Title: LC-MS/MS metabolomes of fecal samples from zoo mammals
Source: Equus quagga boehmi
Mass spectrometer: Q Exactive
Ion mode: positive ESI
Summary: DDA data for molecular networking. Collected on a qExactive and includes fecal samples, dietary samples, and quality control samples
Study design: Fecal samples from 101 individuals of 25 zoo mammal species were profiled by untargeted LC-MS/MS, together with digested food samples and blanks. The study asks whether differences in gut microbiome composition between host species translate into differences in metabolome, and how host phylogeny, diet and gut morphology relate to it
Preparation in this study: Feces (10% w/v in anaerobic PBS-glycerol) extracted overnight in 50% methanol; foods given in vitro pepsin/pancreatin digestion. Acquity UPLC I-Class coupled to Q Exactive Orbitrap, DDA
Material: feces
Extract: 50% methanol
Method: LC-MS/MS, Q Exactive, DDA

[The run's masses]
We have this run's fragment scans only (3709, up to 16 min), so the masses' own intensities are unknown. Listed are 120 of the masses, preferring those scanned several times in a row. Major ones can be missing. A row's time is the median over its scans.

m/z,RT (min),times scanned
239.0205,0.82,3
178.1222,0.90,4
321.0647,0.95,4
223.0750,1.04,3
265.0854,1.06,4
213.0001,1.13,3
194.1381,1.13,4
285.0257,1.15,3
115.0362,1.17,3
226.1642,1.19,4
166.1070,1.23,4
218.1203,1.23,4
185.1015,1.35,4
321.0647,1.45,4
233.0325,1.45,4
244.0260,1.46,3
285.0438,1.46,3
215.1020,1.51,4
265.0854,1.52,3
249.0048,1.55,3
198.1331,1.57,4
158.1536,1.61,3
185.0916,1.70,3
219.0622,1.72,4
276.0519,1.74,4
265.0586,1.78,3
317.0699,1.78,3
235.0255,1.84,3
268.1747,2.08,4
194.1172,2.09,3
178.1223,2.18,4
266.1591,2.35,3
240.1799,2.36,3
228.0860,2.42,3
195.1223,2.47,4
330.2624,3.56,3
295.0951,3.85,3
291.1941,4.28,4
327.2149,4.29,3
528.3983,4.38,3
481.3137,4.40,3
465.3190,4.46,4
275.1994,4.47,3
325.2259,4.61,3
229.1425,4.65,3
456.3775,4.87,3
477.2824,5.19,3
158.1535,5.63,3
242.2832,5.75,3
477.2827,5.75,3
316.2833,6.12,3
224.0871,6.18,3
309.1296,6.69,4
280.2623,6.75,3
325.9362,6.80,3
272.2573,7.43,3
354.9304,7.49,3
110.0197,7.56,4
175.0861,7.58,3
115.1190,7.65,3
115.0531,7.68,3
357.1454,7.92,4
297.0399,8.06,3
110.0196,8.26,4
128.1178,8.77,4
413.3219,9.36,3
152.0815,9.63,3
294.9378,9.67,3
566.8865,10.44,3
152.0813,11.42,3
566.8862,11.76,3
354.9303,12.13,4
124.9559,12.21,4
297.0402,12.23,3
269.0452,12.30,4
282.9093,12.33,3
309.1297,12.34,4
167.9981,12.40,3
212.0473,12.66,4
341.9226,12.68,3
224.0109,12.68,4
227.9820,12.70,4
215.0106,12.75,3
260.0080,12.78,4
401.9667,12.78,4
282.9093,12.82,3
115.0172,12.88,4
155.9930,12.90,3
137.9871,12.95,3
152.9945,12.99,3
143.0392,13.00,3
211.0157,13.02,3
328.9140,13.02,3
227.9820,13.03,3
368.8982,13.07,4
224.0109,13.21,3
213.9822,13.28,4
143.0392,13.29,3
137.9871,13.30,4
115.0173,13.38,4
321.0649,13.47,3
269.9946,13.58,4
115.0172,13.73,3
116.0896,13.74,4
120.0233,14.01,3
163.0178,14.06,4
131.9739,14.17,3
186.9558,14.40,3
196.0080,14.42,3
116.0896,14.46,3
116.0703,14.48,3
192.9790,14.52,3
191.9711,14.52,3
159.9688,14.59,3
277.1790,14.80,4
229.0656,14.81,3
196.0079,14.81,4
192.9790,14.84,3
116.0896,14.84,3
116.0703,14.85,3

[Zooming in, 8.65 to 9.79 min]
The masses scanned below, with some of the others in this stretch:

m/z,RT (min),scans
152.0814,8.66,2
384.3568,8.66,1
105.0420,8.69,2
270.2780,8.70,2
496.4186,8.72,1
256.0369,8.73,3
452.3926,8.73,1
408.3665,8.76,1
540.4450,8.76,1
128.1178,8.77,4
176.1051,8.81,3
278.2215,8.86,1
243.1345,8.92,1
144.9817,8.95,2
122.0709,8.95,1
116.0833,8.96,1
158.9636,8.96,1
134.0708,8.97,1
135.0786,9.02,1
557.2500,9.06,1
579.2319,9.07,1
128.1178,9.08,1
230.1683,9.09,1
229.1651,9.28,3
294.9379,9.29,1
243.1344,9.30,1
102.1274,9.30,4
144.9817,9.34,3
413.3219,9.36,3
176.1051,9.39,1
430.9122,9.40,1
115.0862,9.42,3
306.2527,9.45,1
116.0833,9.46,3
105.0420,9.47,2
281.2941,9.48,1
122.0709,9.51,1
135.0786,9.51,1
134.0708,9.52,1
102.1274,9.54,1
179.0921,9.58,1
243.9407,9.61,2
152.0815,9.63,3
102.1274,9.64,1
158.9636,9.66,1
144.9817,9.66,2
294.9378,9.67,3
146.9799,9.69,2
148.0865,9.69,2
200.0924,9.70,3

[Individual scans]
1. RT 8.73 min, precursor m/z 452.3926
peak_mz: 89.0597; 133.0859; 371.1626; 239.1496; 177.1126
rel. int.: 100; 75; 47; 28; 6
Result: [M+NH4]+ of C24H50O6; a weak lead is CCCCCCCCCCCCCCOCCOCCOCCOCCOCCO or something close to it. Estimated probability 0.67.

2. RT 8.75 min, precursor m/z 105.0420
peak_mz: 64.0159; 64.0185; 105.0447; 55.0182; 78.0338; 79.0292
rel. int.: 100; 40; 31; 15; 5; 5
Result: Ion formula probably C4H6N2Na+. A better scan would help confirm this. Estimated probability 0.87.

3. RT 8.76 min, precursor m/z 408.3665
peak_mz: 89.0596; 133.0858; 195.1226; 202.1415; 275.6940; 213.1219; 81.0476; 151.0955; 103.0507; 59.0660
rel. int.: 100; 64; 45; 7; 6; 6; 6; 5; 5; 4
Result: [M+NH4]+ of C22H46O5; a weak lead is 2-[2-[2-(2-tetradecoxyethoxy)ethoxy]ethoxy]ethanol, CCCCCCCCCCCCCCOCCOCCOCCOCCO or something close to it. Estimated probability 0.63.

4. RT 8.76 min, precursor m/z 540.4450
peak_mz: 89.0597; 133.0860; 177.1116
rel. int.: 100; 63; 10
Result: [M+NH4]+ of C28H58O8; a weak lead is CCCCCCCCCCCCCCOCCOCCOCCOCCOCCOCCOCCO or something close to it. Estimated probability 0.58.

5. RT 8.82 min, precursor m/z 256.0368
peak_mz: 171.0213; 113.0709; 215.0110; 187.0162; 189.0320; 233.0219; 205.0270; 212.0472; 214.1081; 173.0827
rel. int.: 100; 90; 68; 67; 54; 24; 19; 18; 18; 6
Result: Neutral losses: CO2 to 212.0472. Small ions: 113.0709 C5H9N2O+.

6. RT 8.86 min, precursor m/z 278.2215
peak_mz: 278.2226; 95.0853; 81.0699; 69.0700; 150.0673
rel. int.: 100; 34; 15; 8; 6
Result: Ion formula probably C16H28N3O+. Estimated probability 0.64.
Possible structures for C16H27N3O [M+H]+ (probability): N,N-bis(cyanomethyl)dodecanamide, CCCCCCCCCCCC(=O)N(CC#N)CC#N 0.14; CC1=CCCC(C)C1CNCC(C)(O)c1cnn(C)c1 0.06; not listed 0.80

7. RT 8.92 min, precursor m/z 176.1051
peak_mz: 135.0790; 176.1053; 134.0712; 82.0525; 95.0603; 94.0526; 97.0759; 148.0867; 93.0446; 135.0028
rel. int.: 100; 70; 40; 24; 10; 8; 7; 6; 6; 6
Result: Small ions: 148.0867 C8H10N3+, 134.0712 C7H8N3+, 97.0759 C5H9N2+.

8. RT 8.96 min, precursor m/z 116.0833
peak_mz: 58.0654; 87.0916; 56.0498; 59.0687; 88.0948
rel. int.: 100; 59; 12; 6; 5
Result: Small ions: 58.0654 C3H8N+, 56.0498 C3H6N+.

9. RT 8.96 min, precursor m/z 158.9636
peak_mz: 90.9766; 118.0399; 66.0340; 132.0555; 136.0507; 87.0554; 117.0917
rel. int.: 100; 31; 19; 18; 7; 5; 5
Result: No annotation.

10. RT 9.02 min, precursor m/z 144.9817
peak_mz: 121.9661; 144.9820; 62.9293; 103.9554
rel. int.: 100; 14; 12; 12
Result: Likely inorganic or metal-containing ion. Estimated probability 0.80.

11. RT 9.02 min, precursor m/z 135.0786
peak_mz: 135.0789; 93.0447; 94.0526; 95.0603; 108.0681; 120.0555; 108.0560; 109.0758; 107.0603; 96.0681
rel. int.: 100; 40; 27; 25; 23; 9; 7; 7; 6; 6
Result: Neutral losses: HCN to 108.0681. Small ions: 120.0555 C6H6N3+, 108.0560 C5H6N3+, 107.0603 C6H7N2+, 95.0603 C5H7N2+, 93.0447 C5H5N2+.

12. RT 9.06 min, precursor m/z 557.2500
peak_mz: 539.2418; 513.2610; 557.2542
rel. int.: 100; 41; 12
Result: Neutral losses: H2O to 539.2418, CO2 to 513.2610. Ranked ion formulas (unconfirmed): C32H38NaO7+ 0.28; C26H41N2O9S+ 0.27.

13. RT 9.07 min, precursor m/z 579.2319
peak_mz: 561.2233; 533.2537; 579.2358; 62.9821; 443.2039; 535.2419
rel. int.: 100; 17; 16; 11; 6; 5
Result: Neutral losses: H2O to 561.2233. Ranked ion formulas (unconfirmed): C31H35N2O9+ 0.73; C28H41ClNaO9+ 0.16. If right, neutral C31H34N2O9, [M+H]+.

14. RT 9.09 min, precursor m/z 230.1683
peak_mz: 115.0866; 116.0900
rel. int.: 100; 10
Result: The ion is C10H21N4O2+. The selected precursor is its M+1 isotope peak. Estimated probability 0.92.

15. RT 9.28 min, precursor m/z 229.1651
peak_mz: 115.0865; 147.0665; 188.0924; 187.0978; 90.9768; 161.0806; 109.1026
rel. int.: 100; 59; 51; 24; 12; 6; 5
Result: The ion is C10H21N4O2+. A better scan would help confirm this.

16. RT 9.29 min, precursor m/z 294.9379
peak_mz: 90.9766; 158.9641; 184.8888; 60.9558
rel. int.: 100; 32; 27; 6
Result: Likely salt cluster ion. Estimated probability 0.80.

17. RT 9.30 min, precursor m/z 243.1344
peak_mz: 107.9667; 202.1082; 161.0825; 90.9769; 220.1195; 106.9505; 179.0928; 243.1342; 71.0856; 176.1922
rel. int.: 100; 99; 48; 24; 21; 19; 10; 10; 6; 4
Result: The ion is C12H15N6+. Another ion of the same compound would help confirm this.

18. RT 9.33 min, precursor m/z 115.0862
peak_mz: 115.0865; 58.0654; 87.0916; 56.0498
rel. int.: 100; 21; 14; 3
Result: Neutral losses: CO to 87.0916. [M+H]+ of C5H10N2O; best candidate, uncertain: 1,3-Dimethyl-2-imidazolidinone, CN1CCN(C)C1=O. Estimated probability 0.68.
Possible structures for C5H10N2O [M+H]+ (probability): 1,3-Dimethyl-2-imidazolidinone, CN1CCN(C)C1=O 0.68; 1-methylpiperazin-2-one, CN1CCNCC1=O 0.07; not listed 0.25

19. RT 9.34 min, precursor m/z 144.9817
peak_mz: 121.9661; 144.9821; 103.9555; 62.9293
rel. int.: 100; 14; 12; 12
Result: Likely inorganic or metal-containing ion. Estimated probability 0.80.

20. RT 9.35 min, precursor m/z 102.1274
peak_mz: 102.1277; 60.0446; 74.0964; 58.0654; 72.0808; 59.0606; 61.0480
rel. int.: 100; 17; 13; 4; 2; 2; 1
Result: Neutral losses: C2H4 to 74.0964. The ion is C6H16N+. Estimated probability 0.99.

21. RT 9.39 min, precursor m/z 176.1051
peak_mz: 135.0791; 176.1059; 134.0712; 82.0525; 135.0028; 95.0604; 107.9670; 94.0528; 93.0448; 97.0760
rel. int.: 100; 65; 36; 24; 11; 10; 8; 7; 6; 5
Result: Small ions: 134.0712 C7H8N3+, 97.0760 C5H9N2+.

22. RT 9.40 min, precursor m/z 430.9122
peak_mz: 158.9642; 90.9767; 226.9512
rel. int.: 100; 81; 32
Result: Likely salt cluster ion. Estimated probability 0.84.

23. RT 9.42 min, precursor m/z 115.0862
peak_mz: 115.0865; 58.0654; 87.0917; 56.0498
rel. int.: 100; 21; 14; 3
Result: Neutral losses: CO to 87.0917. Likely formula C5H10N2O ([M+H]+, ion C5H11N2O+). Estimated probability 0.90.
Possible structures for C5H10N2O [M+H]+ (probability): 1,3-Dimethyl-2-imidazolidinone, CN1CCN(C)C1=O 0.34; 1-methylpiperazin-2-one, CN1CCNCC1=O 0.07; not listed 0.59

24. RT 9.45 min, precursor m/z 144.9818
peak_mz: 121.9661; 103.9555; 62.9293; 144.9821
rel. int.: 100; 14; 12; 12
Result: Likely inorganic or metal-containing ion. Estimated probability 0.80.

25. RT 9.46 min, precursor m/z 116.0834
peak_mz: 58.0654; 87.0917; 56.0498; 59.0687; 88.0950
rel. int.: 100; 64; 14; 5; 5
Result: Small ions: 58.0654 C3H8N+, 56.0498 C3H6N+.

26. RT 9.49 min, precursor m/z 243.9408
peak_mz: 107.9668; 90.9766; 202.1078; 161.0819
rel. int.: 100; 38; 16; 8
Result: Likely inorganic or metal-containing ion. Estimated probability 0.80.

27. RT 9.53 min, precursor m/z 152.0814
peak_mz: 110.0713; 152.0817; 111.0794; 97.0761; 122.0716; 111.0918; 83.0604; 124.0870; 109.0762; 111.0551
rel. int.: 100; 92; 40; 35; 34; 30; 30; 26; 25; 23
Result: Neutral losses: CO to 124.0870, CH2O to 122.0716, C2H2O to 110.0713, HNCO to 109.0762. Likely formula C7H9N3O ([M+H]+, ion C7H10N3O+). Estimated probability 0.80.

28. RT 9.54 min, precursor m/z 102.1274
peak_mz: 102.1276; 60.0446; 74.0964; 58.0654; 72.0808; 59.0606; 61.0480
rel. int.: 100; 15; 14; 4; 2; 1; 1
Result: Neutral losses: C2H4 to 74.0964. The ion is C6H16N+. Estimated probability 0.99.

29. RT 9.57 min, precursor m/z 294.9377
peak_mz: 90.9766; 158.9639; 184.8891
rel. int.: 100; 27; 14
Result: Likely salt cluster ion. Estimated probability 0.80.

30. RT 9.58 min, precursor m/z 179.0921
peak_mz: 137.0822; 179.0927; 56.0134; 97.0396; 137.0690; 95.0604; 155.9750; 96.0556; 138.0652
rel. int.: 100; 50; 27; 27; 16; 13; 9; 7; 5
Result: Neutral losses: C2H2O to 137.0822. Ion formula probably C8H11N4O+. Estimated probability 0.80.

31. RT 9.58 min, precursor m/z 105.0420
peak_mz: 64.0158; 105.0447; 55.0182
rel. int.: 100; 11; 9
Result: Ion formula probably C4H6N2Na+. A better scan would help confirm this. Estimated probability 0.88.

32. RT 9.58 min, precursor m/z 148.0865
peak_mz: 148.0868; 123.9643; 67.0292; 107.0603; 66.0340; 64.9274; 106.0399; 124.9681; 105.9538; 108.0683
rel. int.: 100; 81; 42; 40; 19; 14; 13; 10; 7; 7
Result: Neutral losses: C3H6 to 106.0399. Ion formula probably C8H10N3+. Estimated probability 0.60.

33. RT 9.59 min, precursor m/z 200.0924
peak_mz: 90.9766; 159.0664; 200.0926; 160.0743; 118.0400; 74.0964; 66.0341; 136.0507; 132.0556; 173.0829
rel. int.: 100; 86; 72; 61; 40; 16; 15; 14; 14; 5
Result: The ion is C10H10N5+. Estimated probability 0.95.

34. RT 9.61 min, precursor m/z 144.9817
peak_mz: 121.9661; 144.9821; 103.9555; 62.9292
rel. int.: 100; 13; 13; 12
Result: Likely inorganic or metal-containing ion. Estimated probability 0.80.

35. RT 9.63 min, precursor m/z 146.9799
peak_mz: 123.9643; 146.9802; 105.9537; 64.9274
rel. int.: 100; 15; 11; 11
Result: Probably not a sample metabolite as such: magnesium adduct ion, MgC2H4N2O2Cl+. Estimated probability 0.69.

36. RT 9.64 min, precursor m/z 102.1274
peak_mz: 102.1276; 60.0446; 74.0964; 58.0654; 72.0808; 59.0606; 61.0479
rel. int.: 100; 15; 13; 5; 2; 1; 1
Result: Neutral losses: C2H4 to 74.0964. The ion is C6H16N+. Estimated probability 0.99. Class: Organonitrogen compounds.

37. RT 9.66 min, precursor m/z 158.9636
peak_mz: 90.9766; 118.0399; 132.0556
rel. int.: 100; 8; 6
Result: Unassigned.

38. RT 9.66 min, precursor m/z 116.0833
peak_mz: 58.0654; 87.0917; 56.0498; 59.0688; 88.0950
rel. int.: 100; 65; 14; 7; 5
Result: Small ions: 58.0654 C3H8N+, 56.0498 C3H6N+.

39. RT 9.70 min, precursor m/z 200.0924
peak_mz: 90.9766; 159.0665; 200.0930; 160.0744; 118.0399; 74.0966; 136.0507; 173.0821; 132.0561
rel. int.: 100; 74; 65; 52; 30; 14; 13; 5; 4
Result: The ion is C10H10N5+. Estimated probability 0.95.

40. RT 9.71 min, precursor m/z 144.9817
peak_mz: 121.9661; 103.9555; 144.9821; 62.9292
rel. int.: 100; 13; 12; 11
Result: Likely inorganic or metal-containing ion. Estimated probability 0.80.

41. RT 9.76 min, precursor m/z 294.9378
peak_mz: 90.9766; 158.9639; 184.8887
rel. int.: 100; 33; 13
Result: Likely salt cluster ion. Estimated probability 0.80.

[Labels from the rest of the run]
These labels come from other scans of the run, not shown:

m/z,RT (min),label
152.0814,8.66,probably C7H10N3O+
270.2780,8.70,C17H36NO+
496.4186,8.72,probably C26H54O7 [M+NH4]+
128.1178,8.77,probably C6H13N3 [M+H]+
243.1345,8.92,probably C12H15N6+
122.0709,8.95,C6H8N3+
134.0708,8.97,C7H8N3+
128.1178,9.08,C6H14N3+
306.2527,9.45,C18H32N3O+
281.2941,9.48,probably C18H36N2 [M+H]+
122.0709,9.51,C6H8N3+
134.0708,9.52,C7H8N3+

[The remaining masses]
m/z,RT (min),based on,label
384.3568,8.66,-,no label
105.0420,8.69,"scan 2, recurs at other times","tentatively C4H6N2Na+ (perhaps background, or a peak's tail)"
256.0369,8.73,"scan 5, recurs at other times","no label (perhaps background, or a peak's tail)"
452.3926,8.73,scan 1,"tentatively CCCCCCCCCCCCCCOCCOCCOCCOCCOCCO or an isomer, C24H50O6 [M+NH4]+, usually a lab contaminant"
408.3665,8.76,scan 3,"tentatively 2-[2-[2-(2-tetradecoxyethoxy)ethoxy]ethoxy]ethanol or an isomer, C22H46O5 [M+NH4]+, usually a lab contaminant"
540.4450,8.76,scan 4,"tentatively CCCCCCCCCCCCCCOCCOCCOCCOCCOCCOCCOCCO or an isomer, C28H58O8 [M+NH4]+, usually a lab contaminant"
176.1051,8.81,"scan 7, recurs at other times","no label (perhaps background, or a peak's tail)"
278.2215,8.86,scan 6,tentatively C16H28N3O+
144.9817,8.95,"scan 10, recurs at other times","probably an inorganic or metal-containing ion (perhaps background, or a peak's tail)"
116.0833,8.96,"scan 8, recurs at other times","no label (perhaps background, or a peak's tail)"
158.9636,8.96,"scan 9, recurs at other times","no label (perhaps background, or a peak's tail)"
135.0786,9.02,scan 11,no label
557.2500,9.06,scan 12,no label
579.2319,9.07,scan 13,no label
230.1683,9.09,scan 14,perhaps an isotope peak of C10H21N4O2+
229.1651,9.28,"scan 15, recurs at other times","probably C10H21N4O2+ (perhaps background, or a peak's tail)"
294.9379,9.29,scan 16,probably a salt cluster ion
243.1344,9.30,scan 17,probably C12H15N6+
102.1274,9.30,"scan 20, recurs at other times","C6H16N+ (perhaps background, or a peak's tail)"
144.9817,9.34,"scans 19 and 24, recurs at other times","probably an inorganic or metal-containing ion (perhaps background, or a peak's tail)"
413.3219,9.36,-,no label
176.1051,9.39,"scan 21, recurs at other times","no label (perhaps background, or a peak's tail)"
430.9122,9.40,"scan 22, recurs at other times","probably a salt cluster ion (perhaps background, or a peak's tail)"
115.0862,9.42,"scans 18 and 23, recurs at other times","tentatively 1,3-Dimethyl-2-imidazolidinone, C5H10N2O [M+H]+ (perhaps background, or a peak's tail)"
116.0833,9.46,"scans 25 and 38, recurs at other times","no label (perhaps background, or a peak's tail)"
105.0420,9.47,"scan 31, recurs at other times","tentatively C4H6N2Na+ (perhaps background, or a peak's tail)"
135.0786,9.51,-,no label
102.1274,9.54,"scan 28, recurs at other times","C6H16N+ (perhaps background, or a peak's tail)"
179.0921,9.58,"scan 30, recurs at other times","tentatively C8H11N4O+ (perhaps background, or a peak's tail)"
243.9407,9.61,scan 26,probably an inorganic or metal-containing ion
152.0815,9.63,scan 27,probably C7H9N3O [M+H]+
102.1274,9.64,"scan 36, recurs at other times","C6H16N+ (perhaps background, or a peak's tail)"
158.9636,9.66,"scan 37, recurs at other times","no label (perhaps background, or a peak's tail)"
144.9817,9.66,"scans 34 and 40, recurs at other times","probably an inorganic or metal-containing ion (perhaps background, or a peak's tail)"
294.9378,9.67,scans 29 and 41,probably a salt cluster ion
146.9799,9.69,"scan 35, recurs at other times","probably a magnesium adduct ion (perhaps background, or a peak's tail)"
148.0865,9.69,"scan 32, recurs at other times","tentatively C8H10N3+ (perhaps background, or a peak's tail)"
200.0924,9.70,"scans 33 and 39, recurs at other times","C10H10N5+ (perhaps background, or a peak's tail)"